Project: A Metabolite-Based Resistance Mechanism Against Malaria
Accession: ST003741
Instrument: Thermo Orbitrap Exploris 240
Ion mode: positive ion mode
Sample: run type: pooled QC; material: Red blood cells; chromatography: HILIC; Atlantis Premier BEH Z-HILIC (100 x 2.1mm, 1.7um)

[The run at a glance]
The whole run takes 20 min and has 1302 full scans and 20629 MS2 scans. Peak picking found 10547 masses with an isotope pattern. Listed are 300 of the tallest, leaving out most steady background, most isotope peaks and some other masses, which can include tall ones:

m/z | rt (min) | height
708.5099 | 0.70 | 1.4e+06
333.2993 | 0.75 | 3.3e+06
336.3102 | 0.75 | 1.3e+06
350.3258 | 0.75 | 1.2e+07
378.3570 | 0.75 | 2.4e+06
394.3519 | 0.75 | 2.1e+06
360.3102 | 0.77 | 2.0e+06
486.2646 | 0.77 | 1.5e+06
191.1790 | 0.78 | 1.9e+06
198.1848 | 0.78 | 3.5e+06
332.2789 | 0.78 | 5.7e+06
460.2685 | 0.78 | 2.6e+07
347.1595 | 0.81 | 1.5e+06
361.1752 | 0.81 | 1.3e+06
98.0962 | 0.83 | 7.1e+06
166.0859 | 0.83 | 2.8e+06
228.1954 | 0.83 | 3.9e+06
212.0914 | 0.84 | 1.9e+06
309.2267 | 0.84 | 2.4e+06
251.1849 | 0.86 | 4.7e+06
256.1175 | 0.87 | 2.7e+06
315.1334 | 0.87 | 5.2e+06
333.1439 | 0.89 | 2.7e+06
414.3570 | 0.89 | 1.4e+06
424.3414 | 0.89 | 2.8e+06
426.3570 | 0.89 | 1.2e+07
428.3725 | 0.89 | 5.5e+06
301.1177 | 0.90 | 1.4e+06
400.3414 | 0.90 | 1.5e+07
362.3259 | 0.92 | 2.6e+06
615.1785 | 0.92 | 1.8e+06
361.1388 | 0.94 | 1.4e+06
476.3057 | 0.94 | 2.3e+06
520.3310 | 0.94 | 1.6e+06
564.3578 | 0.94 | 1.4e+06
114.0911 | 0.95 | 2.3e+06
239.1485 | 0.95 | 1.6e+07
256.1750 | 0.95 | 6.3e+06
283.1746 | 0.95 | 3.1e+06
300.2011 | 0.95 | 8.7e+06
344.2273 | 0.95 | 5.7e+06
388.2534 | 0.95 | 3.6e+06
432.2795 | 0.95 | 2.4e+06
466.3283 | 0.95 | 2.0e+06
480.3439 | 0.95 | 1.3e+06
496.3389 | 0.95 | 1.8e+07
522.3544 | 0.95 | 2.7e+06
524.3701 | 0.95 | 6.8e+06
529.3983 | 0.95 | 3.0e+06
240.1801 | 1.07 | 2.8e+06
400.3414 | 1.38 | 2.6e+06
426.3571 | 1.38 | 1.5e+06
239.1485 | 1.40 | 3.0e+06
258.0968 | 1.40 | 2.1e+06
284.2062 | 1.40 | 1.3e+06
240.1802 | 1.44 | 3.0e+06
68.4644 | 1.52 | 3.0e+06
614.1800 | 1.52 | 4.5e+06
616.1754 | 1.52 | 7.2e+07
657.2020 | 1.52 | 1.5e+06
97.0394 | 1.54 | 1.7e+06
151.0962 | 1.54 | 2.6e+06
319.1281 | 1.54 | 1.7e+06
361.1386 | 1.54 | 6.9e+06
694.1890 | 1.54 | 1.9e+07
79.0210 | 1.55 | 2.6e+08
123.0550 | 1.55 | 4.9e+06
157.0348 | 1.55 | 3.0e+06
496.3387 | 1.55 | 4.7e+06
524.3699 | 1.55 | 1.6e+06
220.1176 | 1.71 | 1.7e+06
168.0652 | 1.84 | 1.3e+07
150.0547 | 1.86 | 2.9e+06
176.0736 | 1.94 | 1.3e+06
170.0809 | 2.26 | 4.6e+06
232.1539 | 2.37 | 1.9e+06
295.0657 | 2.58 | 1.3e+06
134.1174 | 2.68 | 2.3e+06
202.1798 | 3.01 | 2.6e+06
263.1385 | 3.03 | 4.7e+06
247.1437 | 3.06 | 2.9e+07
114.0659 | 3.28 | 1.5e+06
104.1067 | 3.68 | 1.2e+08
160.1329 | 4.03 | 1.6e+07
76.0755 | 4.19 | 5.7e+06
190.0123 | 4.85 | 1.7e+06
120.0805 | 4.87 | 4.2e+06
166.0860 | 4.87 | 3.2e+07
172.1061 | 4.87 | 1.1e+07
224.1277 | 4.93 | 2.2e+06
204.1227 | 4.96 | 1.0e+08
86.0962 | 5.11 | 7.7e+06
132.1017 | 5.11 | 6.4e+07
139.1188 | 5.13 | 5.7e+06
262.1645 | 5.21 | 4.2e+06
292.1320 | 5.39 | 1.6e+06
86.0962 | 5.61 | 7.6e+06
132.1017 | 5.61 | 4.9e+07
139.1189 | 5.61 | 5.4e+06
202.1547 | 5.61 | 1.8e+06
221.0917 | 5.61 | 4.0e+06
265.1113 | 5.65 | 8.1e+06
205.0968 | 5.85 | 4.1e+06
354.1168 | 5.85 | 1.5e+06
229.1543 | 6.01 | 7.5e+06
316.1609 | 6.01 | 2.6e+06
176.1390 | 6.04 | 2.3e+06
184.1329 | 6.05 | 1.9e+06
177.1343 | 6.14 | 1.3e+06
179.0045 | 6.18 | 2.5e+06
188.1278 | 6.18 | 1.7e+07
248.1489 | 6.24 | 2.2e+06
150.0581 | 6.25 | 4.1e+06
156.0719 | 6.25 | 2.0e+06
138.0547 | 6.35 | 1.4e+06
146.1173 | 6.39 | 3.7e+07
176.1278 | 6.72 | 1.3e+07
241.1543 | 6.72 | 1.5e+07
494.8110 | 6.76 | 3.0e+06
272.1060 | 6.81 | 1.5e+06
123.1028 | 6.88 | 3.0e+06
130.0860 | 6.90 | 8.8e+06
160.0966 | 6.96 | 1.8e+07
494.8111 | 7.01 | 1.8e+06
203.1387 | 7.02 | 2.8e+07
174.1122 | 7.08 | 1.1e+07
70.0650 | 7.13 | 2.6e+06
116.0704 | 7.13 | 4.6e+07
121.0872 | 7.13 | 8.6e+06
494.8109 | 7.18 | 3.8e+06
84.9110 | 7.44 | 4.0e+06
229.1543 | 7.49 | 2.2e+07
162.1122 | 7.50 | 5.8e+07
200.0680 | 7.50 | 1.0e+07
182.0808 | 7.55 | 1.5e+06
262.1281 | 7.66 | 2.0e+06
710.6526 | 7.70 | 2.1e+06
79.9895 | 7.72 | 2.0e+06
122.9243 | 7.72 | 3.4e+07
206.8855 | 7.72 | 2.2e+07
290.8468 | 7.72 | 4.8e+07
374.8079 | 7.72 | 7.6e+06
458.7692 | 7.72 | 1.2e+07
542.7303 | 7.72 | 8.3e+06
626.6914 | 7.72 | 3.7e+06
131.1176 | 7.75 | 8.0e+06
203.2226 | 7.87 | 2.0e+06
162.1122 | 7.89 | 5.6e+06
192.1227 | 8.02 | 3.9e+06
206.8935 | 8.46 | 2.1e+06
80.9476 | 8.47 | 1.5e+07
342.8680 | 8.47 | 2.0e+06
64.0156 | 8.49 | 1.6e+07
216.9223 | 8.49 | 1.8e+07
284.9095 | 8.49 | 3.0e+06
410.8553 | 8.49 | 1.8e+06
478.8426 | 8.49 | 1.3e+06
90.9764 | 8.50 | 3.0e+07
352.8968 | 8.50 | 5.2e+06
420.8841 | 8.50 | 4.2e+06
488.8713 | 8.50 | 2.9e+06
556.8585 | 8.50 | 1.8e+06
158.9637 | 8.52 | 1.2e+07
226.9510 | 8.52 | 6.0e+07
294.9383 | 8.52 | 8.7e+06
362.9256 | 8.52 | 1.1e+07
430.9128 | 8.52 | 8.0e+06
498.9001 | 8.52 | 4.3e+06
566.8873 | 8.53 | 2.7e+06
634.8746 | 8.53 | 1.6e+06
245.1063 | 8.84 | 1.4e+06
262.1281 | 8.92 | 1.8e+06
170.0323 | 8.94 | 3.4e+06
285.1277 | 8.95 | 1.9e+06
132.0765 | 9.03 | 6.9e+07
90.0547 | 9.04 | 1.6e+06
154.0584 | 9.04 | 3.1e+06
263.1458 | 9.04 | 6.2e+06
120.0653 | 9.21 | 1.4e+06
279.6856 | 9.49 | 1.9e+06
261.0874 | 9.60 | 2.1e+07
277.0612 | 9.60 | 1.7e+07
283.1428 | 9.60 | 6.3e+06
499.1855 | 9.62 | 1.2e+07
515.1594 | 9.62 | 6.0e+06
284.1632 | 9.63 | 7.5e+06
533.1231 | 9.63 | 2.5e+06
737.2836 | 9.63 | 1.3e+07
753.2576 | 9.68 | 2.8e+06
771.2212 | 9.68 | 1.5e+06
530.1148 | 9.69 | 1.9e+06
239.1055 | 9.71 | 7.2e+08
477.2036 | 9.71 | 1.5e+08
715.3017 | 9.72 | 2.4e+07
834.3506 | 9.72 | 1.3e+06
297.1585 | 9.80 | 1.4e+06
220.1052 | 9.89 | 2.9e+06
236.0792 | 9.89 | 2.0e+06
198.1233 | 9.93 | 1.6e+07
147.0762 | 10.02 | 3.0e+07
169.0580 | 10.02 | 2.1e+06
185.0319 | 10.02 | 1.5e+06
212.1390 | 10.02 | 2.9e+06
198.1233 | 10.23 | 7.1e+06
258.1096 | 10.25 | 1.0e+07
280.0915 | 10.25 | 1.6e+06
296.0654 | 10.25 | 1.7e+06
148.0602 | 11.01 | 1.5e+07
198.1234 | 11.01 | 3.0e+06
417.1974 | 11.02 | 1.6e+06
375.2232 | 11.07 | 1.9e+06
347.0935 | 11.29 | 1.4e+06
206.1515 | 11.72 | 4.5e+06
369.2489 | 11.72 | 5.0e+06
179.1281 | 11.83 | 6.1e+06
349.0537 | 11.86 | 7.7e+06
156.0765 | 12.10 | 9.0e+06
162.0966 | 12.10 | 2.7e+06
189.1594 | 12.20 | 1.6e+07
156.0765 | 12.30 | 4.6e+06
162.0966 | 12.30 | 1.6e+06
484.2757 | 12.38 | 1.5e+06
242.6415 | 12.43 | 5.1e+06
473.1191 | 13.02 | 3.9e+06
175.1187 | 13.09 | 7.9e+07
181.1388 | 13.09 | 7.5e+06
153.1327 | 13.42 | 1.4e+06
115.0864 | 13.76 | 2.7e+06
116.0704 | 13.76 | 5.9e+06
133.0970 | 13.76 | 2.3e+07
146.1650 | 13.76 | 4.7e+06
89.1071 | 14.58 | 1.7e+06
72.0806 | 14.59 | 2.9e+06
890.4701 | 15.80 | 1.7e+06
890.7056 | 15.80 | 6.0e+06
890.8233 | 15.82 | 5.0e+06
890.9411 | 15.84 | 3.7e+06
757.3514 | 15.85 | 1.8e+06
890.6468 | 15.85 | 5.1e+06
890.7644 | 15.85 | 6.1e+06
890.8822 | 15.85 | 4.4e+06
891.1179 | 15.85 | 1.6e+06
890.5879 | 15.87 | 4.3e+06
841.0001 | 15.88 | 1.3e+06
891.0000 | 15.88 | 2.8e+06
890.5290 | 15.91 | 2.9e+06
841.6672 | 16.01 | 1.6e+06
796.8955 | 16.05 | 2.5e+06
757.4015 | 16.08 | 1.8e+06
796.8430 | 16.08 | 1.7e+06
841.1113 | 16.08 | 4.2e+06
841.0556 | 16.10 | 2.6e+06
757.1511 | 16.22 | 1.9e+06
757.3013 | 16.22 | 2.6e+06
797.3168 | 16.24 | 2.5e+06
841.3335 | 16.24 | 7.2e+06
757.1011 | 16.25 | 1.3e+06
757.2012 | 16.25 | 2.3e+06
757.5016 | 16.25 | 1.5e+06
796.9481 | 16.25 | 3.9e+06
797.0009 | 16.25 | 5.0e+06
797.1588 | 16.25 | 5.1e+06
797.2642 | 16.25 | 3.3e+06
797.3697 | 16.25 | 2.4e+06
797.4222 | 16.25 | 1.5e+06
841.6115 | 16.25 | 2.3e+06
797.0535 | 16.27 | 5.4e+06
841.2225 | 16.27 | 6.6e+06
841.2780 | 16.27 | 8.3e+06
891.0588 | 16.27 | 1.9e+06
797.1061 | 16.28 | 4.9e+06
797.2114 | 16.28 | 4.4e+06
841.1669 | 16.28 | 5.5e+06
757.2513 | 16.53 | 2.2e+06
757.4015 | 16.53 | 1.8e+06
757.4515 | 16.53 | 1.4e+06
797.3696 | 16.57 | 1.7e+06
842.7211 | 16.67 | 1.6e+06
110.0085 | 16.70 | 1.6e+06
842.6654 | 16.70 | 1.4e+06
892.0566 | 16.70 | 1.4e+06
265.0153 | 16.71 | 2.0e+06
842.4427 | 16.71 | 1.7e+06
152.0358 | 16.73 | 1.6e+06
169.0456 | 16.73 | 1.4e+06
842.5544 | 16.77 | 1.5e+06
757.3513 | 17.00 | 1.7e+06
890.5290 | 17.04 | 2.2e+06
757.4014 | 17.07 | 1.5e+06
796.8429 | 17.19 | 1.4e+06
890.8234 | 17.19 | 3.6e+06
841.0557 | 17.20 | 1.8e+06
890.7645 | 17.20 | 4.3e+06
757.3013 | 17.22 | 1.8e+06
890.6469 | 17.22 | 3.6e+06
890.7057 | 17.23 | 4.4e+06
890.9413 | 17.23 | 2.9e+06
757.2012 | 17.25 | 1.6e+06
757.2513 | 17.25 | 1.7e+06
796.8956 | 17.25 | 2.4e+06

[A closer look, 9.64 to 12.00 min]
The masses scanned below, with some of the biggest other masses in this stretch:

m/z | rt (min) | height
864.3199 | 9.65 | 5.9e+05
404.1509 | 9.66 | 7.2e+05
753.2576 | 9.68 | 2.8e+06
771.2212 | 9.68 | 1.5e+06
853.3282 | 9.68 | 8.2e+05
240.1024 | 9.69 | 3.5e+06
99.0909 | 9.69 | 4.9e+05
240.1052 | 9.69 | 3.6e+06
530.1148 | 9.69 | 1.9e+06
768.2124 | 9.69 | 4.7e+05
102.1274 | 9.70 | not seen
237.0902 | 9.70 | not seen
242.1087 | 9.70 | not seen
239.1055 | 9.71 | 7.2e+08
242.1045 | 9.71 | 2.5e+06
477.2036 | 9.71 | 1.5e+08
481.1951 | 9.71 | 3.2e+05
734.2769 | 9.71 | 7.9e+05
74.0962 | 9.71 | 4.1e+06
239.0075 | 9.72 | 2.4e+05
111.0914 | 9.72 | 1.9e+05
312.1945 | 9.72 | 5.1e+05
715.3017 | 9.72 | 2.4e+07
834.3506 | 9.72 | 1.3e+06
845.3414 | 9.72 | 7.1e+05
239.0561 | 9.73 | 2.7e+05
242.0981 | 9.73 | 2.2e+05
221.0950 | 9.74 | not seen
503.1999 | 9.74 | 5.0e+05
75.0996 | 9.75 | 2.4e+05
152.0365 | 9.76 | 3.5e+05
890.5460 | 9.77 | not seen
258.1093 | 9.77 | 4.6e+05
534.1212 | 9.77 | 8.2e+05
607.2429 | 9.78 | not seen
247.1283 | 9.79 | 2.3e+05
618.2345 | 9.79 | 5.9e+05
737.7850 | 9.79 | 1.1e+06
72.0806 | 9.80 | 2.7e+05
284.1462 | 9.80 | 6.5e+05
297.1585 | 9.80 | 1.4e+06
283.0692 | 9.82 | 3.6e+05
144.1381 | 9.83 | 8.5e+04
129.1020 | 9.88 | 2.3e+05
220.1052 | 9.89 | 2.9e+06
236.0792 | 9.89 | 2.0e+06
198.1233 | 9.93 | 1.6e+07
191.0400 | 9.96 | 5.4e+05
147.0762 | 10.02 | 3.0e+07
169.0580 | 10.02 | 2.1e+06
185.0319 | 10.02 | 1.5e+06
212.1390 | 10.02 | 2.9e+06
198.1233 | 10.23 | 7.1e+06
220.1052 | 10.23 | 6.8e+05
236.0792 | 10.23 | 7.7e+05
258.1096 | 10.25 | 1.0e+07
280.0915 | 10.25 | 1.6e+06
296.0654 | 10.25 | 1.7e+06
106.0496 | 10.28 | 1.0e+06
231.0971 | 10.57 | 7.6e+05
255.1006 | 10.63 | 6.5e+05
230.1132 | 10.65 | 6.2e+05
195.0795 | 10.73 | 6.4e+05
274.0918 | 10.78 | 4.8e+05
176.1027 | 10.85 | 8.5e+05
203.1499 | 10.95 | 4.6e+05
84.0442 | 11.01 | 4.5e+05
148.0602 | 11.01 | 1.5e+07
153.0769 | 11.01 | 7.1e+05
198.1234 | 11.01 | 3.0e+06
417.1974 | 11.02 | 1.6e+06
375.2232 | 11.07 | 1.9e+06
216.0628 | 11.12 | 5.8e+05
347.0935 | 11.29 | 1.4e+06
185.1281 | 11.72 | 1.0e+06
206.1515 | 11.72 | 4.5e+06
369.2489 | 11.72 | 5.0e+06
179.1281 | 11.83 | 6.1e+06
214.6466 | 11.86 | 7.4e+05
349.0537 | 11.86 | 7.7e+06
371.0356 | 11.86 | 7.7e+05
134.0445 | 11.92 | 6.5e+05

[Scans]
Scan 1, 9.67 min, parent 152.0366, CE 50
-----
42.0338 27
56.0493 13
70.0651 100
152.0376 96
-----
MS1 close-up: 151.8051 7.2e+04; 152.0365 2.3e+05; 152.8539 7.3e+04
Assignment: Likely formula C4H9NO3S ([M+H]+, ion C4H10NO3S+).
Peak assignments: 42.0338 = C2H4N+ (C2H6O3S lost); 56.0493 = C3H6N+ (CH4O3S lost); 70.0651 = C4H8N+ (H2O3S lost); 152.0376 = C4H10NO3S+ (precursor)

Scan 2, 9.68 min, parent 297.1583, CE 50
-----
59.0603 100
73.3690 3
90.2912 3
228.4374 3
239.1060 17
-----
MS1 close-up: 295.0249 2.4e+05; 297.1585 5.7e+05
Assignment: Ion formula probably C18H21N2O2+. This scan alone may not settle the call.
Peak assignments: 59.0603 = C2H7N2+; 239.1060 = C16H15O2+ (C2H6N2 lost)

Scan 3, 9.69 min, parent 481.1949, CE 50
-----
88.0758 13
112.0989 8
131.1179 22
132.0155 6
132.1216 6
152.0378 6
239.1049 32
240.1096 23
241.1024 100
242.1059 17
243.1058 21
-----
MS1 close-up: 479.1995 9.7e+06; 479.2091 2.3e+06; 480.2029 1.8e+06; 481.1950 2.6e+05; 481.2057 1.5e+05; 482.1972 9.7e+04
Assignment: Possibly a dimer of the ion at 241.1024. Small ions: 131.1179 C6H15N2O+, 88.0758 C4H10NO+. No formula scored well. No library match.

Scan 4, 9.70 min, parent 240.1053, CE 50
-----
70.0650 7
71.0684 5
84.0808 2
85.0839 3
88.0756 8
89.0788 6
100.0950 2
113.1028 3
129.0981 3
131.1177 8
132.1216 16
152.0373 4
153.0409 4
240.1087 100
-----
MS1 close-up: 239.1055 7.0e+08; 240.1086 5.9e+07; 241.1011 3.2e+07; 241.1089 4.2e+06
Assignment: Small ions: 88.0756 C4H10NO+, 84.0808 C5H10N+, 70.0650 C4H8N+. Often a marker: 84.0808 (lysine or pipecolate immonium), 70.0650 (proline immonium); isomers are possible. No formula scored well. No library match. The spectrum may be mixed.

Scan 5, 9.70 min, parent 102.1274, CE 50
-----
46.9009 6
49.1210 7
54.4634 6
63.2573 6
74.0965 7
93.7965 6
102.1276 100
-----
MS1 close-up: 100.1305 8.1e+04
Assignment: Composition C6H16N+; not identified further. This scan alone may not settle the call.

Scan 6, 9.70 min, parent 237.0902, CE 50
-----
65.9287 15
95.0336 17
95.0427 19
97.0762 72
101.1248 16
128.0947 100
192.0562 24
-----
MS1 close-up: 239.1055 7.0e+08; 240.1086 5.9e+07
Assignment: Small ions: 97.0762 C5H9N2+. Ranked ion formulas (unconfirmed): C8H17N2O4S+ 0.37. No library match.

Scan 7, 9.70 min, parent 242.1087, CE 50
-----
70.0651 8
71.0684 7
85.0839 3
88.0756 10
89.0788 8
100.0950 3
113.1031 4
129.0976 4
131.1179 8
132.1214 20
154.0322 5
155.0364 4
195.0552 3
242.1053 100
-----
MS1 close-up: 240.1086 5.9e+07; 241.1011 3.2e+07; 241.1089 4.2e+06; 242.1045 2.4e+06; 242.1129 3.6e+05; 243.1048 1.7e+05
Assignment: No formula scored well. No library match.

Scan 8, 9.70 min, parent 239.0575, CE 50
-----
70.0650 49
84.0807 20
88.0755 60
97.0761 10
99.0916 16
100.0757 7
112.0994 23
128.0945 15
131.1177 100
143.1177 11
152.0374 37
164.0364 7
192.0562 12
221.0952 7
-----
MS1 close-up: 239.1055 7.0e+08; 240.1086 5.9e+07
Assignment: Small ions: 100.0757 C5H10NO+, 97.0761 C5H9N2+, 84.0807 C5H10N+, 70.0650 C4H8N+. Often a marker: 84.0807 (lysine or pipecolate immonium), 70.0650 (proline immonium); isomers are possible. No formula scored well. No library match. The spectrum may be mixed.

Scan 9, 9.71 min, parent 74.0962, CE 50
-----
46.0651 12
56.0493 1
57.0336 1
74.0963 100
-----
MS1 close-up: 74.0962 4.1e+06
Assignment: Composition C4H12N+; not identified further. Likely class: Organonitrogen compounds.
Peak assignments: 46.0651 = C2H8N+ (C2H4 lost); 74.0963 = C4H12N+ (precursor)

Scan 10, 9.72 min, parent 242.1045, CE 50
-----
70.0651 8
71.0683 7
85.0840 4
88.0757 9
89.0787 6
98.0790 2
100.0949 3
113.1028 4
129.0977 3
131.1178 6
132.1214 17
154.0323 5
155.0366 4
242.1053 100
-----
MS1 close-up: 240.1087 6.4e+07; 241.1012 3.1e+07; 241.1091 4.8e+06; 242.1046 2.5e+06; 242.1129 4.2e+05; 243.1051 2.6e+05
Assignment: Small ions: 88.0757 C4H10NO+, 70.0651 C4H8N+. Often a marker: 70.0651 (proline immonium); isomers are possible. No formula scored well. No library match.

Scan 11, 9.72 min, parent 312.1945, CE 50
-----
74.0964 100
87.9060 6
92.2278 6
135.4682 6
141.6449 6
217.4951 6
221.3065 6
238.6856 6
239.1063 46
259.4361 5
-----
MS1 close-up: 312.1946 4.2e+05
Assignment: Ion formula probably C20H26NO2+. This scan alone may not settle the call.
Peak assignments: 74.0964 = C4H12N+; 239.1063 = C16H15O2+ (C4H11N lost)
Candidates for C20H25NO2 [M+H]+, with the chance of each: 4-(diethylamino)-2,2-diphenylbutanoic acid, CCN(CC)CCC(C(=O)O)(c1ccccc1)c1ccccc1, p=12%; other, p=88%

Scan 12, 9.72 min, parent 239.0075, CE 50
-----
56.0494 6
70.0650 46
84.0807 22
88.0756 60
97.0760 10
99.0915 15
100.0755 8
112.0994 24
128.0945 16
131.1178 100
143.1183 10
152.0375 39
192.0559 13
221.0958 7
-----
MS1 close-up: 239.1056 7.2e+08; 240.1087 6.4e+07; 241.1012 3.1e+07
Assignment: Small ions: 56.0494 C3H6N+. No formula scored well. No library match. The spectrum may be mixed.

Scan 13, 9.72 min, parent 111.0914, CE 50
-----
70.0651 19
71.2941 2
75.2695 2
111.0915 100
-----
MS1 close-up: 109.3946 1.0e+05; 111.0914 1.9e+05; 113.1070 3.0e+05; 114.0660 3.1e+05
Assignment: Composition C6H11N2+; not identified further. This scan alone may not settle the call.
Peak assignments: 70.0651 = C4H8N+ (C2H3N lost); 111.0915 = C6H11N2+ (precursor)

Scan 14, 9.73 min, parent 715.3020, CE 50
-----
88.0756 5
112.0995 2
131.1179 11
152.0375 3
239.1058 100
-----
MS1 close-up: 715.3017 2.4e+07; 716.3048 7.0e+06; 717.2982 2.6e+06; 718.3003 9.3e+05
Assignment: Small ions: 131.1179 C6H15N2O+, 88.0756 C4H10NO+. No formula scored well. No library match.

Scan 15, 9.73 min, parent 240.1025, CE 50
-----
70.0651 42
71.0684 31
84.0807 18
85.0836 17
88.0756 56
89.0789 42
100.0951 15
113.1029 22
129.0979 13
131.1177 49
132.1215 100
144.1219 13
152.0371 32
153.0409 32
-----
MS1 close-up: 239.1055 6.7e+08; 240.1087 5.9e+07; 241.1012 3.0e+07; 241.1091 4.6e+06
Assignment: Small ions: 131.1177 C6H15N2O+, 88.0756 C4H10NO+, 84.0807 C5H10N+, 70.0651 C4H8N+. Often a marker: 84.0807 (lysine or pipecolate immonium), 70.0651 (proline immonium); isomers are possible. No formula scored well. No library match. The spectrum may be mixed.

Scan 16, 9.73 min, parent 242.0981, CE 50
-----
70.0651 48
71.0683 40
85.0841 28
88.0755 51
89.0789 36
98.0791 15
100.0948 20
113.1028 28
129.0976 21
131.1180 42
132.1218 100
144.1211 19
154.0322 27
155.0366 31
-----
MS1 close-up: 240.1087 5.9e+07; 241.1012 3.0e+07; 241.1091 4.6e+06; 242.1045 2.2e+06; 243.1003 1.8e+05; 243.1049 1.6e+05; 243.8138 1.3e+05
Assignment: Small ions: 88.0755 C4H10NO+, 70.0651 C4H8N+. Often a marker: 70.0651 (proline immonium); isomers are possible. No formula scored well. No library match. The spectrum may be mixed.

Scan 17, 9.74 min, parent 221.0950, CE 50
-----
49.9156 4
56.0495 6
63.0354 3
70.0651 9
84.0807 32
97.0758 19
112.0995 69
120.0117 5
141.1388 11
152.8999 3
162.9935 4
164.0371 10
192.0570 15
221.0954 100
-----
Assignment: Tentatively 4-(2-Hydroxyethyl)-1-piperazineethanesulfonic acid, O=S(=O)(O)CCN1CCN(CCO)CC1 (C8H18N2O4S, [M+H-H2O]+). Likely class: Diazinanes.
Peak assignments: 56.0495 = C3H6N+ (C5H11NO3S lost); 70.0651 = C4H8N+ (C4H9NO3S lost); 84.0807 = C5H10N+ (C3H7NO3S lost); 97.0758 = C5H9N2+ (C3H8O3S lost); 120.0117 = C3H6NO2S+ (C5H11NO lost); 141.1388 = C8H17N2+ (SO3 lost); 164.0371 = C5H10NO3S+ (C3H7N lost); 221.0954 = C8H17N2O3S+ (precursor)
Candidates, with the chance of each: 4-(2-Hydroxyethyl)-1-piperazineethanesulfonic acid, O=S(=O)(O)CCN1CCN(CCO)CC1 as [M+H-H2O]+, p=66%; C=CN1CCN(CCS(=O)(=O)O)CC1 as [M+H]+ (in silico), p=3%; other, p=31%

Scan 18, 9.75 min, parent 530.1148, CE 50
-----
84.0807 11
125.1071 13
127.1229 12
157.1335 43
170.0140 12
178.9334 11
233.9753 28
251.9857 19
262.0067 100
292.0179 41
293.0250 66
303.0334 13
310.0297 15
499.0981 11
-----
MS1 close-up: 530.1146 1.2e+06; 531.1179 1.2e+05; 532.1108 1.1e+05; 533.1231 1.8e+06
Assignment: Small ions: 157.1335 C8H17N2O+, 127.1229 C7H15N2+, 125.1071 C7H13N2+, 84.0807 C5H10N+. No formula scored well. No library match.

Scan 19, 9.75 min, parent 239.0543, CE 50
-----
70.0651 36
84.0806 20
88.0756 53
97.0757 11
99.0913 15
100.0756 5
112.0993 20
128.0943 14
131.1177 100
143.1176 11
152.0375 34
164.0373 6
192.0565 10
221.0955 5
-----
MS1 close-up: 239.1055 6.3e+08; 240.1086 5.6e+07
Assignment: Small ions: 88.0756 C4H10NO+. No formula scored well. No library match. The spectrum may be mixed.

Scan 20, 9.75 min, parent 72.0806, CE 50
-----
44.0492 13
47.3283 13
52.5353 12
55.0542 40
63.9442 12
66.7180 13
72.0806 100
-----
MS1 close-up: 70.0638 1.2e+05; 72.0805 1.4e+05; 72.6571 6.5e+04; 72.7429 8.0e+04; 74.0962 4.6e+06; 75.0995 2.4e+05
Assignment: Likely formula C4H9N ([M+H]+, ion C4H10N+).
Peak assignments: 44.0492 = C2H6N+ (C2H4 lost); 55.0542 = C4H7+ (NH3 lost); 72.0806 = C4H10N+ (precursor)
Candidates for C4H9N [M+H]+, with the chance of each: Pyrrolidine, C1CCNC1, p=18%; N-methylprop-1-en-2-amine, C=C(C)NC, p=3%; other, p=79%

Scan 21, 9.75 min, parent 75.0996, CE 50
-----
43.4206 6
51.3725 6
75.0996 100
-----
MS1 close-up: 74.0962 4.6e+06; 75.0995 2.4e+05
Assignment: Composition C4H12N+; not identified further. What was isolated is the M+1 isotope of that ion.

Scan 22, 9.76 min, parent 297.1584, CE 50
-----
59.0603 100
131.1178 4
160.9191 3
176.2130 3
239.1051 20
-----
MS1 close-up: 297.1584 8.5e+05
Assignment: Ion formula probably C18H21N2O2+. This scan alone may not settle the call.
Peak assignments: 59.0603 = C2H7N2+; 131.1178 = C6H15N2O+ (C12H6O lost)

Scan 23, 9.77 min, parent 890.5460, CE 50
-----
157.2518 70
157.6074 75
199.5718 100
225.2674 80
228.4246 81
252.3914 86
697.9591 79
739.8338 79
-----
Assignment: Ion formula probably C45H80NO16+. Much of the strong signal is not assigned to this ion.

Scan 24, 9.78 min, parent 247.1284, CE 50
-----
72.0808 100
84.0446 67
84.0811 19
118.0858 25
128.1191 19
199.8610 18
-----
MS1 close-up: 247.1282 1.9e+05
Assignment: Likely formula C10H18N2O5 ([M+H]+, ion C10H19N2O5+). Likely class: Carboxylic acids and derivatives.
Peak assignments: 72.0808 = C4H10N+ (C6H9NO5 lost); 84.0446 = C4H6NO+ (C6H13NO4 lost); 84.0811 = C5H10N+ (C5H9NO5 lost); 118.0858 = C5H12NO2+ (C5H7NO3 lost)
Candidates for C10H18N2O5 [M+H]+, with the chance of each: gamma-glutamylvaline, CC(C)C(NC(=O)CCC(N)C(=O)O)C(=O)O, p=29%; H-glu-val-oh, CC(C)C(NC(=O)C(N)CCC(=O)O)C(=O)O, p=11%; other, p=60%

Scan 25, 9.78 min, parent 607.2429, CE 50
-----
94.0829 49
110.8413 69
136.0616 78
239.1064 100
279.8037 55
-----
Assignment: Tentatively Cc1c(COc2ccc(CN=CC(C(=O)O)C(C)O)c(OCc3cccc(C#N)c3)c2)cccc1-c1ccc2c(c1)OCCO2 or a related isomer (C36H34N2O7, [M+H]+).

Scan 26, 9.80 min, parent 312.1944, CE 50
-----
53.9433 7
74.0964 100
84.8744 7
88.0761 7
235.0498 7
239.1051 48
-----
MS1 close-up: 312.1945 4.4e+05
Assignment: Likely formula C20H25NO2 ([M+H]+, ion C20H26NO2+). This scan alone may not settle the call.
Peak assignments: 74.0964 = C4H12N+; 88.0761 = C4H10NO+
Candidates for C20H25NO2 [M+H]+, with the chance of each: Adiphenine, CCN(CC)CCOC(=O)C(c1ccccc1)c1ccccc1, p=39%; other, p=61%

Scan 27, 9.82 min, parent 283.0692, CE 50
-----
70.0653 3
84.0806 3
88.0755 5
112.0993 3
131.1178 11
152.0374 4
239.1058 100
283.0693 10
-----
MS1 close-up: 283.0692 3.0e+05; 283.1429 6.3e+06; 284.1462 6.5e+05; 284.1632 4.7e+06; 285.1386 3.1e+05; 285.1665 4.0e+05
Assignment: Small ions: 131.1178 C6H15N2O+, 88.0755 C4H10NO+. No formula scored well. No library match. The spectrum may be mixed.

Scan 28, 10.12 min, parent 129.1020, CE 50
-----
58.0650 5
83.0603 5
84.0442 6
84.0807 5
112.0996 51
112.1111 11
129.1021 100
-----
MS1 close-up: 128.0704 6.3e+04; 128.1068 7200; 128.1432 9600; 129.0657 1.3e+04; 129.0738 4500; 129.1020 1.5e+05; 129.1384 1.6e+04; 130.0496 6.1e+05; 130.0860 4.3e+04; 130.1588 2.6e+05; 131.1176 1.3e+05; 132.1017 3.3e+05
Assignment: Composition C6H13N2O+; not identified further.
Peak assignments: 58.0650 = C3H8N+ (C3H5NO lost); 83.0603 = C4H7N2+ (C2H6O lost); 84.0442 = C4H6NO+ (C2H7N lost); 84.0807 = C5H10N+ (CH3NO lost); 129.1021 = C6H13N2O+ (precursor)

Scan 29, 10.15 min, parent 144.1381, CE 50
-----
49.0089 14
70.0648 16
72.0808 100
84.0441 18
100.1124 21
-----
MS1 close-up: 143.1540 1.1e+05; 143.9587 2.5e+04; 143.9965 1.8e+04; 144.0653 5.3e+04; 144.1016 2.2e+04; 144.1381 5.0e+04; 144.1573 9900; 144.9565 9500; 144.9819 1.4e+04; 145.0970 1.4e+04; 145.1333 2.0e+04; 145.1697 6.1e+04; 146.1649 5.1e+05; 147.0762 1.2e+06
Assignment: Likely formula C8H17NO ([M+H]+, ion C8H18NO+).
Peak assignments: 70.0648 = C4H8N+ (C4H10O lost); 72.0808 = C4H10N+ (C4H8O lost); 100.1124 = C6H14N+ (C2H4O lost)
Candidates for C8H19NO2 [M+H-H2O]+, with the chance of each: 2-[2-(diethylamino)ethoxy]ethanol, CCN(CC)CCOCCO, p=14%; other, p=86%

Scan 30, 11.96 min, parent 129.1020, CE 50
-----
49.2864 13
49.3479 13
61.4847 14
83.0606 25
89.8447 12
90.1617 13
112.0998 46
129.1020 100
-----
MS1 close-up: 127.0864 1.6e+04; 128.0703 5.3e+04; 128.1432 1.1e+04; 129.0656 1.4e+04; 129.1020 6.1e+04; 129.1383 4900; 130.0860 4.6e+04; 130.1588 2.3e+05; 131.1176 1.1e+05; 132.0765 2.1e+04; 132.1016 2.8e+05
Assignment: Likely formula C6H12N2O ([M+H]+, ion C6H13N2O+).
Peak assignments: 83.0606 = C4H7N2+ (C2H6O lost); 129.1020 = C6H13N2O+ (precursor)
Candidates for C6H12N2O [M+H]+, with the chance of each: 1-oxido-4-aza-1-azoniabicyclo[2.2.2]octane, [O-][N+]12CCN(CC1)CC2, p=24%; N-(3,4,5,6-tetrahydro-2H-azepin-7-yl)hydroxylamine, ONC1=NCCCCC1, p=14%; CCC1=NCCCN1O, p=6%; other, p=56%

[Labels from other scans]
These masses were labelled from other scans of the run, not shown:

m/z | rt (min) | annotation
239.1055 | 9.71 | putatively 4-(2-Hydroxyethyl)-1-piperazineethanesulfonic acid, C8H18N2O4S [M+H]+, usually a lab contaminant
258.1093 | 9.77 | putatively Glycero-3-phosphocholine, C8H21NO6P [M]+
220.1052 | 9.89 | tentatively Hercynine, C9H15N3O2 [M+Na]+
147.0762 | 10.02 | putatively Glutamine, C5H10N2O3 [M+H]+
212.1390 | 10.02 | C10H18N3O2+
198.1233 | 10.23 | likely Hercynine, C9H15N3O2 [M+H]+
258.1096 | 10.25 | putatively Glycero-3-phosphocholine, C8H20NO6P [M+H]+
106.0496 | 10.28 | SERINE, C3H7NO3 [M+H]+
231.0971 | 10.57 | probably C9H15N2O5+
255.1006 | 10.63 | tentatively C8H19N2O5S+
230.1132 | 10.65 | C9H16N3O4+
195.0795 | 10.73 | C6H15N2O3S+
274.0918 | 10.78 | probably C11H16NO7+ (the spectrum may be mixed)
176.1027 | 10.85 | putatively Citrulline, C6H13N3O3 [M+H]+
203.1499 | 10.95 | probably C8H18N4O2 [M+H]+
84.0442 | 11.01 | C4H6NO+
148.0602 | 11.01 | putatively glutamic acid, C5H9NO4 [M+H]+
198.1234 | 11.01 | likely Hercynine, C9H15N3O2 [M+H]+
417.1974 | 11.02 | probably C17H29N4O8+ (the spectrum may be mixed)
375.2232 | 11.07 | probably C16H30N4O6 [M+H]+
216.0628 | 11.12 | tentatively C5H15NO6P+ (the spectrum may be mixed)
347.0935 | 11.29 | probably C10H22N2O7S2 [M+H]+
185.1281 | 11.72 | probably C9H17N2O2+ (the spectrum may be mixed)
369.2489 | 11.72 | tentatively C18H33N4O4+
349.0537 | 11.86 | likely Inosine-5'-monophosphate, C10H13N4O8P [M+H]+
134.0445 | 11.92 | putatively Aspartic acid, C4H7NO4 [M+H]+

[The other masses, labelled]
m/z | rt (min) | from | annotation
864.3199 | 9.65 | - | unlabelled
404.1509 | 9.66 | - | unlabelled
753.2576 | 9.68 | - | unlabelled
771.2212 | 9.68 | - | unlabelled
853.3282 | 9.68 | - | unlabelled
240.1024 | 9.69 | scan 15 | unlabelled
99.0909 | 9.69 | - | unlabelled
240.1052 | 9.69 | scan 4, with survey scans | probably an isotope peak of 239.1055
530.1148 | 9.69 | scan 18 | unlabelled
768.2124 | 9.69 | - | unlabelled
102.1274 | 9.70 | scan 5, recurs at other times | probably C6H16N+ (not in the survey scan, so doubtful) (perhaps background, or a peak's tail)
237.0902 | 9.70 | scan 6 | unlabelled
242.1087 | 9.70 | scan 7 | unlabelled
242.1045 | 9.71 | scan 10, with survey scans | probably an isotope peak of 239.1055
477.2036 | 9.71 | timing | probably [2M+H]+ of the molecule that gives 239.1055 (C8H18N2O4S), usually a lab contaminant
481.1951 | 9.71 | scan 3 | unlabelled
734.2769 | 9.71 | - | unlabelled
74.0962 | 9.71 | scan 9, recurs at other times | C4H12N+ (perhaps background, or a peak's tail)
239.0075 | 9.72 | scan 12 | unlabelled
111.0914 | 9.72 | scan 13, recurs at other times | probably C6H11N2+ (perhaps background, or a peak's tail)
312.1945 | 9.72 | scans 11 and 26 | probably C20H25NO2 [M+H]+
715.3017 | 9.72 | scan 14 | unlabelled
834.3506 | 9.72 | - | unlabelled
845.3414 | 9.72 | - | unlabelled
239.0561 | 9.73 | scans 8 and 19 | unlabelled
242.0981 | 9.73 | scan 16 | unlabelled
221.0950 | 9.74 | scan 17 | tentatively 4-(2-Hydroxyethyl)-1-piperazineethanesulfonic acid, C8H18N2O4S [M+H-H2O]+, usually a lab contaminant (not in the survey scan, so doubtful)
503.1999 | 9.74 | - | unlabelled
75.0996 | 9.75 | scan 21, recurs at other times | perhaps an isotope peak of C4H12N+ (perhaps background, or a peak's tail)
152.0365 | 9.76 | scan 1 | probably C4H9NO3S [M+H]+
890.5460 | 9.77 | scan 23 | tentatively C45H80NO16+ (the spectrum may be mixed) (not in the survey scan, so doubtful)
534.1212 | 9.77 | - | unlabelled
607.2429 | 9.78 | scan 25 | tentatively Cc1c(COc2ccc(CN=CC(C(=O)O)C(C)O)c(OCc3cccc(C#N)c3)c2)cccc1-c1ccc2c(c1)OCCO2 or an isomer, C36H34N2O7 [M+H]+ (not in the survey scan, so doubtful)
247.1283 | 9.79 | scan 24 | probably C10H18N2O5 [M+H]+
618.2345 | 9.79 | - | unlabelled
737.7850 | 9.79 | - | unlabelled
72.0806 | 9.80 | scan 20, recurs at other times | probably C4H9N [M+H]+ (perhaps background, or a peak's tail)
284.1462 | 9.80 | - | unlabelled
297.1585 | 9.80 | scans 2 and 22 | tentatively C18H21N2O2+
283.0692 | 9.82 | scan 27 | unlabelled
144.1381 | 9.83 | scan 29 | probably C8H17NO [M+H]+
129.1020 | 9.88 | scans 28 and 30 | probably C6H12N2O [M+H]+
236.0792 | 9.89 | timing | probably [M+K]+ of the molecule that gives 220.1052 (tentatively Hercynine)
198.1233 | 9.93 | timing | probably [M+H]+ of the molecule that gives 220.1052 (tentatively Hercynine)
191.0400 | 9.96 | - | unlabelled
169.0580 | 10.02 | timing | probably [M+Na]+ of the molecule that gives 147.0762 (putatively Glutamine)
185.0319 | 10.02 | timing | probably [M+K]+ of the molecule that gives 147.0762 (putatively Glutamine)
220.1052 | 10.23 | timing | probably [M+Na]+ of the molecule that gives 198.1233 (likely Hercynine)
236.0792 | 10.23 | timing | probably [M+K]+ of the molecule that gives 198.1233 (likely Hercynine)
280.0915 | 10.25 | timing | probably [M+Na]+ of the molecule that gives 258.1096 (putatively Glycero-3-phosphocholine)
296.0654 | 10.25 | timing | probably [M+K]+ of the molecule that gives 258.1096 (putatively Glycero-3-phosphocholine)
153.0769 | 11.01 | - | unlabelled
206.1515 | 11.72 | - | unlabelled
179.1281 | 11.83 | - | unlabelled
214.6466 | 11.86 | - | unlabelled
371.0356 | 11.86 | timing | probably [M+Na]+ of the molecule that gives 349.0537 (likely Inosine-5'-monophosphate)

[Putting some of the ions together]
- At 9.71 min, 2 masses probably come from one molecule, putatively 4-(2-Hydroxyethyl)-1-piperazineethanesulfonic acid (C8H18N2O4S), usually a lab contaminant: 239.1055 [M+H]+ and 477.2036 [2M+H]+.
- At 9.89 min, 3 masses probably come from one molecule, tentatively Hercynine (C9H15N3O2): 220.1052 [M+Na]+, 198.1233 [M+H]+ and 236.0792 [M+K]+.
- At 10.02 min, 3 masses probably come from one molecule, putatively Glutamine (C5H10N2O3): 147.0762 [M+H]+, 169.0580 [M+Na]+ and 185.0319 [M+K]+.
- At 10.23 min, 3 masses probably come from one molecule, likely Hercynine (C9H15N3O2): 198.1233 [M+H]+, 220.1052 [M+Na]+ and 236.0792 [M+K]+.
- At 10.25 min, 3 masses probably come from one molecule, putatively Glycero-3-phosphocholine (C8H20NO6P): 258.1096 [M+H]+, 280.0915 [M+Na]+ and 296.0654 [M+K]+.
- At 11.86 min, 2 masses probably come from one molecule, likely Inosine-5'-monophosphate (C10H13N4O8P): 349.0537 [M+H]+ and 371.0356 [M+Na]+.